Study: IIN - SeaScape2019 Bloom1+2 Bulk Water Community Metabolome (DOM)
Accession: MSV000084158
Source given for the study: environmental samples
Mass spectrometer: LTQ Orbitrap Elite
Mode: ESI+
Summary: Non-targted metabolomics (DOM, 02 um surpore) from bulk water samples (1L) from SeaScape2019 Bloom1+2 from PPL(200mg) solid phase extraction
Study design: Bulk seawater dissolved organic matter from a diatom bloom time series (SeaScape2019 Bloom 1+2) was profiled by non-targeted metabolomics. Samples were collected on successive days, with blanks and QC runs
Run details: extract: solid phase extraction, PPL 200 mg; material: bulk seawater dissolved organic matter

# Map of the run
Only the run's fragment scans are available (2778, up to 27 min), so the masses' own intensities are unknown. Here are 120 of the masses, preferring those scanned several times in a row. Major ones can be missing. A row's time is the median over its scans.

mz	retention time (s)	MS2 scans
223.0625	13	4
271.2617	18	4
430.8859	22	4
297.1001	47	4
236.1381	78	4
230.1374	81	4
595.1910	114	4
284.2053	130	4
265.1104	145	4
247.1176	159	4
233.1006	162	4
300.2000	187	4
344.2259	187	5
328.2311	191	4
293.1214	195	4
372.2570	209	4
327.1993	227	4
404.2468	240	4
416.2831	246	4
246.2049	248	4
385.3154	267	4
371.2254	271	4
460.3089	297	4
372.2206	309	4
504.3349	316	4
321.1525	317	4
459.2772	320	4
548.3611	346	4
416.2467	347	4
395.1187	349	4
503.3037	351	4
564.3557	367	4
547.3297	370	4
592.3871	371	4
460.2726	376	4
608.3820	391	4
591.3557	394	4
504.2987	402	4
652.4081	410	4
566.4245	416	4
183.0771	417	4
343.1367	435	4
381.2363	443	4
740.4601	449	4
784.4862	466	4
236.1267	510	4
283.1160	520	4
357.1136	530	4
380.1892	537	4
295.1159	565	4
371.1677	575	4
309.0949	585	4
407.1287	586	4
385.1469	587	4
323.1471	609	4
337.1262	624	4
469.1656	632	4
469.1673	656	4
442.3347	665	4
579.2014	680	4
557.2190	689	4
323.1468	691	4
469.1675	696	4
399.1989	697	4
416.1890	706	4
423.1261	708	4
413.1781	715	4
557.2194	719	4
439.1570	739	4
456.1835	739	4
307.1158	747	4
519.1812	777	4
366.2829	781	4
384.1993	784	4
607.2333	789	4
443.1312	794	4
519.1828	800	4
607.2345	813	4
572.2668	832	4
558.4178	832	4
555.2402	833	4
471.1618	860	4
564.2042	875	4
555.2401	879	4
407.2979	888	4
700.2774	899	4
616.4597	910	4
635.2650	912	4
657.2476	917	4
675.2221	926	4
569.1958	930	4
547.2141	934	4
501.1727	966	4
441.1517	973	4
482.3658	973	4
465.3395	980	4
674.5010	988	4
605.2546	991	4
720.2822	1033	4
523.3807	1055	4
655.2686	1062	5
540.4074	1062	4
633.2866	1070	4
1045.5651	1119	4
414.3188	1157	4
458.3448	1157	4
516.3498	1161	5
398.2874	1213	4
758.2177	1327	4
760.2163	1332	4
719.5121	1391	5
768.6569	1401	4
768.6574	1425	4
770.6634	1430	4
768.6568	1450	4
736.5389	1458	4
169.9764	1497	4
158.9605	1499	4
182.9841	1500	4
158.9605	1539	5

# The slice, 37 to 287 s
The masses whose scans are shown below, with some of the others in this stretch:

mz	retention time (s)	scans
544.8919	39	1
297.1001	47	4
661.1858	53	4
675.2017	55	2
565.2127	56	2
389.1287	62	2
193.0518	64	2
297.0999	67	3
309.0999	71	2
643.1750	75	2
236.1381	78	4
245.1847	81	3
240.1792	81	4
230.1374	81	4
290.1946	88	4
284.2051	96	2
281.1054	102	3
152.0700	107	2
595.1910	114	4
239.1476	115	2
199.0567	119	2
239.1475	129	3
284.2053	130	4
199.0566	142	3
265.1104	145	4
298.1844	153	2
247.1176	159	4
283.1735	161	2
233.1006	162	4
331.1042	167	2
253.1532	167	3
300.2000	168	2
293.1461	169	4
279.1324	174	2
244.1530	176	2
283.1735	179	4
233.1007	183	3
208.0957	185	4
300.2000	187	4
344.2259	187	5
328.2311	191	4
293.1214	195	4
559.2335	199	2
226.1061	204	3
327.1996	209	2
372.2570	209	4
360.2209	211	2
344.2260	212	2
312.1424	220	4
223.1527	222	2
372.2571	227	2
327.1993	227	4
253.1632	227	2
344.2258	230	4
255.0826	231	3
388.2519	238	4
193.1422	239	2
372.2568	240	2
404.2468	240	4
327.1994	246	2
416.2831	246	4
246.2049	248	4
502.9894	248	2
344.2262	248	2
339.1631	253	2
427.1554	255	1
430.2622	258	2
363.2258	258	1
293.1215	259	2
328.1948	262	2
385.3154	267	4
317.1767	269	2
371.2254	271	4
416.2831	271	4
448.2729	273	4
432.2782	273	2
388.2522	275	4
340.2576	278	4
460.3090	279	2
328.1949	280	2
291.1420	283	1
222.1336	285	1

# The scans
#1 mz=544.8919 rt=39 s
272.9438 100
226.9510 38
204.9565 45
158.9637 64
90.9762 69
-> Reads as inorganic or metal-containing ion.

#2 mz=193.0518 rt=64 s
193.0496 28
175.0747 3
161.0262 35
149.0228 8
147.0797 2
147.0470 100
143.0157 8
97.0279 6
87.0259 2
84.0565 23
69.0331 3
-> Ion C7H13O4S+, likely [M+H]+ of C7H12O4S; structure open.
Peaks: m/z 97.0279 C5H5O2+; m/z 143.0157 C6H7O2S+; m/z 147.0470 C6H11O2S+; m/z 161.0262 C6H9O3S+

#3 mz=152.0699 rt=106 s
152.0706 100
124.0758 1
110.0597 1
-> The ion is C8H10NO2+.
Peaks: m/z 110.0597 C6H8NO+; m/z 124.0758 C7H10NO+; m/z 152.0706 precursor
Ranked candidates for C8H9NO2 [M+H]+: Acetaminophen, CC(=O)Nc1ccc(O)cc1 0.14; not listed 0.86

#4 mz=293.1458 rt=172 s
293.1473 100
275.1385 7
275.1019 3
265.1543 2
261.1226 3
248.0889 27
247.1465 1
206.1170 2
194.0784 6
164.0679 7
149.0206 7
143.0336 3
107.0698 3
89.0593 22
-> The ion is C13H22N2NaO4+. This ion alone may not settle the call.
Peaks: m/z 89.0593 C4H9O2+; m/z 107.0698 C4H11O3+; m/z 143.0336 C6H7O4+; m/z 149.0206 C6H6NaO3+; m/z 164.0679 C7H11NNaO2+; m/z 194.0784 C8H13NNaO3+; m/z 206.1170 C12H16NO2+; m/z 248.0889 C11H15NNaO4+; m/z 293.1473 precursor

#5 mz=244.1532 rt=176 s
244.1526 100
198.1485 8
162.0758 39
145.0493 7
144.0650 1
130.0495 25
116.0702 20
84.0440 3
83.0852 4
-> The ion is C12H22NO4+. Class: Carboxylic acids and derivatives.
Peaks: m/z 83.0852 C6H11+; m/z 84.0440 C4H6NO+; m/z 116.0702 C5H10NO2+; m/z 130.0495 C5H8NO3+; m/z 145.0493 C6H9O4+; m/z 162.0758 C6H12NO4+; m/z 198.1485 C11H20NO2+; m/z 244.1526 precursor

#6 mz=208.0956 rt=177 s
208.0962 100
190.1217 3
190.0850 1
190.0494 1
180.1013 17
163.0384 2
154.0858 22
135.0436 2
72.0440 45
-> The ion is C11H14NO3+.
Peaks: m/z 72.0440 C3H6NO+; m/z 154.0858 C8H12NO2+; m/z 163.0384 C9H7O3+; m/z 180.1013 C10H14NO2+; m/z 208.0962 precursor

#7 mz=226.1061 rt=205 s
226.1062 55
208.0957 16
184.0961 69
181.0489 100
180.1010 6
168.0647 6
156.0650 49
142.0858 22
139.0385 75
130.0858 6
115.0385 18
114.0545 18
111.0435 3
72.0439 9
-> Ion C11H16NO4+, likely [M+H]+ of C11H15NO4; structure open.
Peaks: m/z 72.0439 C3H6NO+; m/z 114.0545 C5H8NO2+; m/z 115.0385 C5H7O3+; m/z 130.0858 C6H12NO2+; m/z 139.0385 C7H7O3+; m/z 142.0858 C7H12NO2+; m/z 156.0650 C7H10NO3+; m/z 168.0647 C8H10NO3+; m/z 180.1010 C10H14NO2+; m/z 181.0489 C9H9O4+; m/z 184.0961 C9H14NO3+; m/z 208.0957 C11H14NO3+; m/z 226.1062 precursor

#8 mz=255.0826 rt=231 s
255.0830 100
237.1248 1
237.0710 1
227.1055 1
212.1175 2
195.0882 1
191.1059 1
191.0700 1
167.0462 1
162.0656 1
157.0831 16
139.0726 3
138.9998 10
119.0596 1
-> Ion C10H16NaO6+, likely [M+Na]+ of C10H16O6; structure open. A better scan would help confirm this.
Peaks: m/z 138.9998 C4H4NaO4+; m/z 139.0726 C6H12NaO2+; m/z 157.0831 C6H14NaO3+; m/z 255.0830 precursor

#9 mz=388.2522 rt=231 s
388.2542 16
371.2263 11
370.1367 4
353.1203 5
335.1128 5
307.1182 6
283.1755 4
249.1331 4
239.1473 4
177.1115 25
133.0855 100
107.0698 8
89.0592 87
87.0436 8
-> Likely Octaethylene glycol, OCCOCCOCCOCCOCCOCCOCCOCCO (C16H34O9, [M+NH4]+). Class: Organooxygen compounds.
Peaks: m/z 87.0436 C4H7O2+; m/z 89.0592 C4H9O2+ (*CCOCCO); m/z 107.0698 C4H11O3+ (*OCCOCCO); m/z 133.0855 C6H13O3+ (*CCOCCOCCO); m/z 177.1115 C8H17O4+ (*CCOCCOCCOCCO); m/z 371.2263 C16H35O9+; m/z 388.2542 precursor
Ranked candidates for C16H34O9 [M+NH4]+: Octaethylene glycol, OCCOCCOCCOCCOCCOCCOCCOCCO 0.87; not listed 0.13

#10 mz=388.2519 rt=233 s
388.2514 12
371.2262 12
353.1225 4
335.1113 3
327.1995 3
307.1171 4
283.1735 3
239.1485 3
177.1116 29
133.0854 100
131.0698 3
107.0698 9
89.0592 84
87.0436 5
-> Likely Octaethylene glycol, OCCOCCOCCOCCOCCOCCOCCOCCO (C16H34O9, [M+NH4]+). Class: Organooxygen compounds.
Peaks: m/z 87.0436 C4H7O2+; m/z 89.0592 C4H9O2+ (*CCOCCO); m/z 107.0698 C4H11O3+ (*OCCOCCO); m/z 133.0854 C6H13O3+ (*CCOCCOCCO); m/z 177.1116 C8H17O4+ (*CCOCCOCCOCCO); m/z 371.2262 C16H35O9+; m/z 388.2514 precursor
Ranked candidates for C16H34O9 [M+NH4]+: Octaethylene glycol, OCCOCCOCCOCCOCCOCCOCCOCCO 0.88; not listed 0.12

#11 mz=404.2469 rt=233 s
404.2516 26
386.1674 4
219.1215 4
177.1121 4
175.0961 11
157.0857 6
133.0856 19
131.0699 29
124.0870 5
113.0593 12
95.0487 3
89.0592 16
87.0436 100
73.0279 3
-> By mass alone: 157.0857 C8H13O3+, 133.0856 C6H13O3+, 131.0699 C6H11O3+, 113.0593 C6H9O2+, 89.0592 C4H9O2+, 87.0436 C4H7O2+.

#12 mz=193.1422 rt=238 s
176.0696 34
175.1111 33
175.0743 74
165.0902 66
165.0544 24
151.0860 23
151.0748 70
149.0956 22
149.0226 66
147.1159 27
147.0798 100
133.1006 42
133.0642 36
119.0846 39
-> No annotation.

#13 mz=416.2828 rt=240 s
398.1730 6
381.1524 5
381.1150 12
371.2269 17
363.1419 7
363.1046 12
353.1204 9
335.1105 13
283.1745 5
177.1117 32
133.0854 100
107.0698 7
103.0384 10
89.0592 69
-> Ion C18H42NO9+, likely [M+NH4]+ of C18H38O9; structure open.
Peaks: m/z 89.0592 C4H9O2+; m/z 103.0384 C4H7O3+; m/z 107.0698 C4H11O3+; m/z 133.0854 C6H13O3+; m/z 177.1117 C8H17O4+; m/z 283.1745 C12H27O7+; m/z 371.2269 C16H35O9+

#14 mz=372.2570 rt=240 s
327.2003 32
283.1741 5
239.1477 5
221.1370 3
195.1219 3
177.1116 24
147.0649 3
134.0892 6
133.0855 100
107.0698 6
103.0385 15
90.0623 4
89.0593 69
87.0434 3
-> Ion C16H38NO8+, likely [M+NH4]+ of C16H34O8; structure open. Class: Organooxygen compounds.
Peaks: m/z 89.0593 C4H9O2+; m/z 103.0385 C4H7O3+; m/z 107.0698 C4H11O3+; m/z 133.0855 C6H13O3+; m/z 177.1116 C8H17O4+; m/z 239.1477 C10H23O6+; m/z 283.1741 C12H27O7+; m/z 327.2003 C14H31O8+

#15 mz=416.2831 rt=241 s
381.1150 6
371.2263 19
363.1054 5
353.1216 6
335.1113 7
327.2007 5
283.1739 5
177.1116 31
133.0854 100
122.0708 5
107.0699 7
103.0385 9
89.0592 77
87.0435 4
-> Ion C18H42NO9+, likely [M+NH4]+ of C18H38O9; structure open. Class: Organooxygen compounds.
Peaks: m/z 89.0592 C4H9O2+; m/z 103.0385 C4H7O3+; m/z 107.0699 C4H11O3+; m/z 133.0854 C6H13O3+; m/z 177.1116 C8H17O4+; m/z 283.1739 C12H27O7+; m/z 327.2007 C14H31O8+; m/z 371.2263 C16H35O9+
Ranked candidates for C18H38O9 [M+NH4]+: 3,6,9,12,15,18,21,24-octaoxahexacosan-1-ol, CCOCCOCCOCCOCCOCCOCCOCCOCCO 0.41; not listed 0.59

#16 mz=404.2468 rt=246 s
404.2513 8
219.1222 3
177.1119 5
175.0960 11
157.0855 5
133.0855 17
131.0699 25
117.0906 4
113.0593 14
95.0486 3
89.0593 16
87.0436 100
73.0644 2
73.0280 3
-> By mass alone: 157.0855 C8H13O3+, 133.0855 C6H13O3+, 131.0699 C6H11O3+, 113.0593 C6H9O2+, 89.0593 C4H9O2+, 87.0436 C4H7O2+.

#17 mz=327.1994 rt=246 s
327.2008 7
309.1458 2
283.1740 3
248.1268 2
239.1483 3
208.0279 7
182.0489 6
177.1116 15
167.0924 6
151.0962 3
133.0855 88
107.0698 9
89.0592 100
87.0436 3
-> Likely heptaethylene glycol, OCCOCCOCCOCCOCCOCCOCCO (C14H30O8, [M+H]+).
Peaks: m/z 89.0592 C4H9O2+ (*CCOCCO); m/z 107.0698 C4H11O3+ (*OCCOCCO); m/z 133.0855 C6H13O3+ (*CCOCCOCCO); m/z 177.1116 C8H17O4+ (*CCOCCOCCOCCO); m/z 327.2008 precursor
Ranked candidates for C14H30O8 [M+H]+: heptaethylene glycol, OCCOCCOCCOCCOCCOCCOCCO 0.85; not listed 0.15

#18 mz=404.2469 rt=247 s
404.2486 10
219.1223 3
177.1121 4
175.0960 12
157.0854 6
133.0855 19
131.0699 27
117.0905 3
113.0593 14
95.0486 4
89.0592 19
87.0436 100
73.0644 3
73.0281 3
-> By mass alone: 157.0854 C8H13O3+, 133.0855 C6H13O3+, 131.0699 C6H11O3+, 113.0593 C6H9O2+, 89.0592 C4H9O2+, 87.0436 C4H7O2+.

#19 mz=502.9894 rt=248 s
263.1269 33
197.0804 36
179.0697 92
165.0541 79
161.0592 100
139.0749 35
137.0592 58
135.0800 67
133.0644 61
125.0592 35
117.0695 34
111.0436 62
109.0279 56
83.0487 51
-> By mass alone: 135.0800 C9H11O+, 125.0592 C7H9O2+, 117.0695 C9H9+, 111.0436 C6H7O2+, 109.0279 C6H5O2+, 83.0487 C5H7O+.

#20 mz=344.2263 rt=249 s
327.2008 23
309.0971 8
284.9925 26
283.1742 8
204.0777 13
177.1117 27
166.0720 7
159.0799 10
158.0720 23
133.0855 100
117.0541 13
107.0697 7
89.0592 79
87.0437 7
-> Comes out with scan 17, and together they fit one molecule, C14H30O8, as [M+H]+ there and [M+NH4]+ here. Likely heptaethylene glycol, OCCOCCOCCOCCOCCOCCOCCO (C14H30O8, [M+NH4]+). Class: Organooxygen compounds.
Peaks: m/z 87.0437 C4H7O2+; m/z 89.0592 C4H9O2+ (*CCOCCO); m/z 107.0697 C4H11O3+ (*OCCOCCO); m/z 117.0541 C5H9O3+; m/z 133.0855 C6H13O3+ (*CCOCCOCCO); m/z 158.0720 C11H10O+•; m/z 159.0799 C11H11O+; m/z 177.1117 C8H17O4+ (*CCOCCOCCOCCO); m/z 283.1742 C12H27O7+ (*OCCOCCOCCOCCOCCOCCO); m/z 327.2008 C14H31O8+
Ranked candidates for C14H30O8 [M+NH4]+: heptaethylene glycol, OCCOCCOCCOCCOCCOCCOCCO 0.88; not listed 0.12

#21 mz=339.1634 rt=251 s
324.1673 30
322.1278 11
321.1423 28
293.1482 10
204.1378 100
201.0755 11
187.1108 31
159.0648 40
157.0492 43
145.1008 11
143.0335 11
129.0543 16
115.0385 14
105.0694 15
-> Tentative composition C15H23N4O5+. The call may need more than this one scan.
Peaks: m/z 105.0694 C8H9+; m/z 115.0385 C5H7O3+; m/z 129.0543 C6H9O3+; m/z 143.0335 C6H7O4+; m/z 145.1008 C11H13+; m/z 157.0492 C7H9O4+; m/z 159.0648 C7H11O4+; m/z 187.1108 C13H15O+; m/z 201.0755 C9H13O5+; m/z 204.1378 C13H18NO+
Ranked candidates for C15H22N4O5 [M+H]+: CC(C)CC(NC(=O)C1OC1C(=O)O)C(=O)NCCc1cnc[nH]1 (in silico) 0.11; not listed 0.89

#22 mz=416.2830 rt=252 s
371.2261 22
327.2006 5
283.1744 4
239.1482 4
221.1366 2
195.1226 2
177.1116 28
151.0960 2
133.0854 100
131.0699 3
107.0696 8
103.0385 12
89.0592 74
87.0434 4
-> Ion C18H42NO9+, likely [M+NH4]+ of C18H38O9; structure open. Class: Organooxygen compounds.
Peaks: m/z 89.0592 C4H9O2+; m/z 103.0385 C4H7O3+; m/z 107.0696 C4H11O3+; m/z 133.0854 C6H13O3+; m/z 177.1116 C8H17O4+; m/z 327.2006 C14H31O8+; m/z 371.2261 C16H35O9+
Ranked candidates for C18H38O9 [M+NH4]+: 3,6,9,12,15,18,21,24-octaoxahexacosan-1-ol, CCOCCOCCOCCOCCOCCOCCOCCOCCO 0.41; not listed 0.59

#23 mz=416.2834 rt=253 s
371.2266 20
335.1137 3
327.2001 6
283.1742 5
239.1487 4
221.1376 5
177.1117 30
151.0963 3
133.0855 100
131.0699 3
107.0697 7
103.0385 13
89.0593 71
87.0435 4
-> Ion C18H42NO9+, likely [M+NH4]+ of C18H38O9; structure open. Class: Organooxygen compounds.
Peaks: m/z 89.0593 C4H9O2+; m/z 103.0385 C4H7O3+; m/z 107.0697 C4H11O3+; m/z 133.0855 C6H13O3+; m/z 177.1117 C8H17O4+; m/z 221.1376 C10H21O5+; m/z 239.1487 C10H23O6+; m/z 283.1742 C12H27O7+; m/z 327.2001 C14H31O8+; m/z 371.2266 C16H35O9+
Ranked candidates for C18H38O9 [M+NH4]+: 3,6,9,12,15,18,21,24-octaoxahexacosan-1-ol, CCOCCOCCOCCOCCOCCOCCOCCOCCO 0.41; not listed 0.59

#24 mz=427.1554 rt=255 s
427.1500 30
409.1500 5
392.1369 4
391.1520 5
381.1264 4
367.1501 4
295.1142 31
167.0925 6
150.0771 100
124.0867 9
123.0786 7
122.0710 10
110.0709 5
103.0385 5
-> Tentative composition C16H23N6O8+.
Peaks: m/z 103.0385 C4H7O3+; m/z 110.0709 C5H8N3+; m/z 122.0710 C6H8N3+; m/z 124.0867 C6H10N3+; m/z 150.0771 C6H8N5+; m/z 167.0925 C7H11N4O+; m/z 295.1142 C11H15N6O4+
Ranked candidates for C16H22N6O8 [M+H]+: CC(O)C(NC(=O)N(C)c1ncnc2c1ncn2C1OC(CO)C(O)C1O)C(=O)O 0.38; CN(C(=O)NC1OCC(O)C1O)c1ncnc2c1ncn2C1OC(CO)C(O)C1O 0.09; CC(O)C(NC(=O)N(C)c1ncnc2c1ncn2C1(CO)OCC(O)C1O)C(=O)O 0.05; not listed 0.48

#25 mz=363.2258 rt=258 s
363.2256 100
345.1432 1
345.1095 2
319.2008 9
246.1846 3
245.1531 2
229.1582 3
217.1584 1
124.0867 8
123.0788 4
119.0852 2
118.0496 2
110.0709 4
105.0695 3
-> Tentative composition C20H31N2O4+. A better scan would help confirm this.
Peaks: m/z 105.0695 C8H9+; m/z 118.0496 C4H8NO3+; m/z 119.0852 C9H11+; m/z 217.1584 C15H21O+; m/z 229.1582 C16H21O+; m/z 245.1531 C16H21O2+; m/z 246.1846 C16H24NO+; m/z 319.2008 C18H27N2O3+; m/z 363.2256 precursor

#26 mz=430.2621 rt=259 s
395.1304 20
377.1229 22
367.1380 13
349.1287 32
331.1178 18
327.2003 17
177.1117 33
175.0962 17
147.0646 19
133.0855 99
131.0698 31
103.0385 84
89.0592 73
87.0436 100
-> Ion C18H40NO10+, likely [M+NH4]+ of C18H36O10; structure open.
Peaks: m/z 87.0436 C4H7O2+; m/z 89.0592 C4H9O2+; m/z 103.0385 C4H7O3+; m/z 131.0698 C6H11O3+; m/z 133.0855 C6H13O3+; m/z 147.0646 C6H11O4+; m/z 175.0962 C8H15O4+; m/z 177.1117 C8H17O4+; m/z 327.2003 C14H31O8+

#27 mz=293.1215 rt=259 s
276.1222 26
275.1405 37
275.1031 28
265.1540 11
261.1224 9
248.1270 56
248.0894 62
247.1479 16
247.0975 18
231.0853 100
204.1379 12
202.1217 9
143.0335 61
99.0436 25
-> Ion C12H21O8+, likely [M+H]+ of C12H20O8; structure open.

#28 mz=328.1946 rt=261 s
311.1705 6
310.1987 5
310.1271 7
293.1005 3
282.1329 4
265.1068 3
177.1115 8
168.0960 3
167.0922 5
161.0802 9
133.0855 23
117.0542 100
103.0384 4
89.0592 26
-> Likely COC(=O)COCCOCCOCCOCCOCCO (C13H26O8, [M+NH4]+). Class: Carboxylic acids and derivatives.
Peaks: m/z 89.0592 C4H9O2+ (*CCOCCO); m/z 117.0542 C5H9O3+; m/z 133.0855 C6H13O3+ (*CCOCCOCCO); m/z 161.0802 C7H13O4+; m/z 177.1115 C8H17O4+ (*CCOCCOCCOCCO)
Ranked candidates for C13H26O8 [M+NH4]+: COC(=O)COCCOCCOCCOCCOCCO 0.71; not listed 0.29

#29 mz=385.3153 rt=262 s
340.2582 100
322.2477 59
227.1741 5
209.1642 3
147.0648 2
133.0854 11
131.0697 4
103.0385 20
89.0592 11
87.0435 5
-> Precursor loses C2H7N to 340.2582. By mass alone: 133.0854 C6H13O3+, 103.0385 C4H7O3+, 89.0592 C4H9O2+, 87.0435 C4H7O2+.

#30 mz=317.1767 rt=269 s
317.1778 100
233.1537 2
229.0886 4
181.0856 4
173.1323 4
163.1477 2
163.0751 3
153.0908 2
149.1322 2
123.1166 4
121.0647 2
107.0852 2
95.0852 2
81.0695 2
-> By mass alone: 173.1323 C13H17+, 163.1477 C12H19+, 153.0908 C9H13O2+, 149.1322 C11H17+, 123.1166 C9H15+, 107.0852 C8H11+, 95.0852 C7H11+, 81.0695 C6H9+. Ranked ion formulas (unconfirmed): C16H29O4S+ 0.40.

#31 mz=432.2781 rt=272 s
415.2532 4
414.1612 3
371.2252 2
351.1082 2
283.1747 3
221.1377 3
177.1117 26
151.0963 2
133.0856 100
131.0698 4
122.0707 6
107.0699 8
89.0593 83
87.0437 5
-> Likely Nonaethylene glycol, OCCOCCOCCOCCOCCOCCOCCOCCOCCO (C18H38O10, [M+NH4]+). Class: Organooxygen compounds.
Peaks: m/z 87.0437 C4H7O2+; m/z 89.0593 C4H9O2+ (*CCOCCO); m/z 107.0699 C4H11O3+ (*OCCOCCO); m/z 133.0856 C6H13O3+ (*CCOCCOCCO); m/z 177.1117 C8H17O4+ (*CCOCCOCCOCCO); m/z 415.2532 C18H39O10+
Ranked candidates for C18H38O10 [M+NH4]+: Nonaethylene glycol, OCCOCCOCCOCCOCCOCCOCCOCCOCCO 0.87; not listed 0.13

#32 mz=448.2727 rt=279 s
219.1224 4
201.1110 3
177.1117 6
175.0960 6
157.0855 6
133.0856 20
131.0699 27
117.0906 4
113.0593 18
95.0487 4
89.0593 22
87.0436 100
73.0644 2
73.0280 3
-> Tentative composition C18H42NO11+.
Peaks: m/z 87.0436 C4H7O2+; m/z 89.0593 C4H9O2+; m/z 113.0593 C6H9O2+; m/z 131.0699 C6H11O3+; m/z 133.0856 C6H13O3+; m/z 157.0855 C8H13O3+; m/z 175.0960 C8H15O4+; m/z 177.1117 C8H17O4+

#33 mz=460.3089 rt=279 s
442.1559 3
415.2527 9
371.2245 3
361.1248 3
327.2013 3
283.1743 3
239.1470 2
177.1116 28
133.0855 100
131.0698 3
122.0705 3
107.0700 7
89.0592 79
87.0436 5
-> [M+NH4]+ of C20H42O10; best candidate, uncertain: PEG-10EO, CCOCCOCCOCCOCCOCCOCCOCCOCCOCCO. Class: Organooxygen compounds.
Peaks: m/z 87.0436 C4H7O2+; m/z 89.0592 C4H9O2+; m/z 107.0700 C4H11O3+; m/z 133.0855 C6H13O3+; m/z 177.1116 C8H17O4+; m/z 415.2527 C18H39O10+
Ranked candidates for C20H42O10 [M+NH4]+: PEG-10EO, CCOCCOCCOCCOCCOCCOCCOCCOCCOCCO 0.54; not listed 0.46

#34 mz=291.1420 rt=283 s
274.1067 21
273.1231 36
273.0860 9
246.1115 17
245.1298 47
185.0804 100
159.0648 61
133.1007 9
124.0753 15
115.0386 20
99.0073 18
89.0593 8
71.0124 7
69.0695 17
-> By mass alone: 159.0648 C7H11O4+, 133.1007 C10H13+, 124.0753 C7H10NO+, 115.0386 C5H7O3+, 99.0073 C4H3O3+, 89.0593 C4H9O2+, 71.0124 C3H3O2+, 69.0695 C5H9+.

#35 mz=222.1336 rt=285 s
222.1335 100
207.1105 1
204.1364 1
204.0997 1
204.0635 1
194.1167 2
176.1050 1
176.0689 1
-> Tentative composition C10H16N5O+.

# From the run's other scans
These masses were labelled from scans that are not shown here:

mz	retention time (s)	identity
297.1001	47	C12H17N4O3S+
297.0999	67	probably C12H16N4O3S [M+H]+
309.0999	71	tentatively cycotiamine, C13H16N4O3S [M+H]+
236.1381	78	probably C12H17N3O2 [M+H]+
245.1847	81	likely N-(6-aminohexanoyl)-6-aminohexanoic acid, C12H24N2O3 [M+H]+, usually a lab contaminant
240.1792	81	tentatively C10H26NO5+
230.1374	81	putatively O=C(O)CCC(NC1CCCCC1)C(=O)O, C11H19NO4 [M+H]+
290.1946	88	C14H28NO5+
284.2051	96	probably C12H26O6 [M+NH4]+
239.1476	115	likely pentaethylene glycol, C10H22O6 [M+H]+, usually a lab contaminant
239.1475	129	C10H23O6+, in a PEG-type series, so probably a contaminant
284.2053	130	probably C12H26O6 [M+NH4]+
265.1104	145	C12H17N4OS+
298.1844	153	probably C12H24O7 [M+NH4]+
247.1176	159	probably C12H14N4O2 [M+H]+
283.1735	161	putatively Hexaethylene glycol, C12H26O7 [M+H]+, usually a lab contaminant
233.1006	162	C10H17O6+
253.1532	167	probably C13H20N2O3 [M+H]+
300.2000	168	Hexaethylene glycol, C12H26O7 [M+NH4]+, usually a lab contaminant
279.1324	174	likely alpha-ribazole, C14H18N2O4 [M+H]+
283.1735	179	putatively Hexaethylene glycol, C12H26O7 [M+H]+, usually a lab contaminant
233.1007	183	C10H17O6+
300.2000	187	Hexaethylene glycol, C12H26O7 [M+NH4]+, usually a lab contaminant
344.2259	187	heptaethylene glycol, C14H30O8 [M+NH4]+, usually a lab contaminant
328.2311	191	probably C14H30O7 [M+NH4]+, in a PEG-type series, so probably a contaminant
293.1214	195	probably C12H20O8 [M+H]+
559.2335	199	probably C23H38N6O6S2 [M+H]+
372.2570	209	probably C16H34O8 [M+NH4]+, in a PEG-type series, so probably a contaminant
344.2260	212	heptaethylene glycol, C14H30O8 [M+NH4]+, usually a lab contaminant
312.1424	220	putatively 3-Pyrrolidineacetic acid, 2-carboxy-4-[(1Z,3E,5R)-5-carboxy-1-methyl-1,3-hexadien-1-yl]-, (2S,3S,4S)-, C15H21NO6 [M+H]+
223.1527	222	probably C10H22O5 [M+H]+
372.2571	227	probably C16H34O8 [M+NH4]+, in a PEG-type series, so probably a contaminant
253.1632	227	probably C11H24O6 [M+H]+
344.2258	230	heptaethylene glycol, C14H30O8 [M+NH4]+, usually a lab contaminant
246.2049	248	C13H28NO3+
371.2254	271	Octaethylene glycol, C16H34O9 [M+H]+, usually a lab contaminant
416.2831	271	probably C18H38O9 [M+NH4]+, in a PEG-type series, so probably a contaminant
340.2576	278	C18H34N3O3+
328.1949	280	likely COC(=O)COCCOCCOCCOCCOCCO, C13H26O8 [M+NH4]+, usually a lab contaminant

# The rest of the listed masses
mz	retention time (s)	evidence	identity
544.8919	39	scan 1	probably an inorganic or metal-containing ion
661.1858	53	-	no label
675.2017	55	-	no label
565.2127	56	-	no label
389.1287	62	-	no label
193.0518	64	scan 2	probably C7H12O4S [M+H]+
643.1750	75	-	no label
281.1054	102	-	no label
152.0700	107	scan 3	C8H10NO2+
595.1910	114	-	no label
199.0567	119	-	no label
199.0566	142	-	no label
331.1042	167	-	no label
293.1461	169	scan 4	probably C13H22N2NaO4+
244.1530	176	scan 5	C12H22NO4+
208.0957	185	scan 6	C11H14NO3+
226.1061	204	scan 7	probably C11H15NO4 [M+H]+
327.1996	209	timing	probably [M+H]+ of the molecule that gives 344.2260 (heptaethylene glycol), usually a lab contaminant
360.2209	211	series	likely an ethoxylated polymer, one of a series 44.026 Da apart in neutral mass
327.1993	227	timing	probably [M+H]+ of the molecule that gives 344.2258 (heptaethylene glycol), usually a lab contaminant
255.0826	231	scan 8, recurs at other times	probably C10H16O6 [M+Na]+ (perhaps background, or a peak's tail)
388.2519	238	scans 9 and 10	likely Octaethylene glycol, C16H34O9 [M+NH4]+, usually a lab contaminant
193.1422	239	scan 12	no label
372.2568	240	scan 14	probably C16H34O8 [M+NH4]+, in a PEG-type series, so probably a contaminant
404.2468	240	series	likely an ethoxylated polymer, one of a series 44.026 Da apart in neutral mass
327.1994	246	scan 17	likely heptaethylene glycol, C14H30O8 [M+H]+, usually a lab contaminant
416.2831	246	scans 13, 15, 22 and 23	probably C18H38O9 [M+NH4]+, in a PEG-type series, so probably a contaminant
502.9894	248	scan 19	no label
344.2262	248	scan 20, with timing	probably [M+NH4]+ of the molecule that gives 327.1994 (likely heptaethylene glycol), usually a lab contaminant
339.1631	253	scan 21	tentatively C15H23N4O5+
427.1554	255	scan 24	tentatively C16H23N6O8+
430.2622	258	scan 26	probably C18H36O10 [M+NH4]+
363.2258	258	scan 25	tentatively C20H31N2O4+
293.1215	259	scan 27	probably C12H20O8 [M+H]+
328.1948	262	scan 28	likely COC(=O)COCCOCCOCCOCCOCCO, C13H26O8 [M+NH4]+, usually a lab contaminant
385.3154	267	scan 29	no label
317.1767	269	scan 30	no label
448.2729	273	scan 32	tentatively C18H42NO11+, in a PEG-type series, so probably a contaminant
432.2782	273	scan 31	likely Nonaethylene glycol, C18H38O10 [M+NH4]+, usually a lab contaminant
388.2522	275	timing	probably [M+NH4]+ of the molecule that gives 371.2254 (Octaethylene glycol), usually a lab contaminant
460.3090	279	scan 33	tentatively PEG-10EO, C20H42O10 [M+NH4]+, usually a lab contaminant
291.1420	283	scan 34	no label
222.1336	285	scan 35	tentatively C10H16N5O+

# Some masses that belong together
- At 212 s, 2 masses probably come from one molecule, heptaethylene glycol (C14H30O8), usually a lab contaminant: 344.2260 [M+NH4]+ and 327.1996 [M+H]+.
- At 230 s, 2 masses probably come from one molecule, heptaethylene glycol (C14H30O8), usually a lab contaminant: 344.2258 [M+NH4]+ and 327.1993 [M+H]+.
- At 246 s, 2 masses probably come from one molecule, likely heptaethylene glycol (C14H30O8), usually a lab contaminant: 327.1994 [M+H]+ and 344.2262 [M+NH4]+.
- At 271 s, 2 masses probably come from one molecule, Octaethylene glycol (C16H34O9), usually a lab contaminant: 371.2254 [M+H]+ and 388.2522 [M+NH4]+.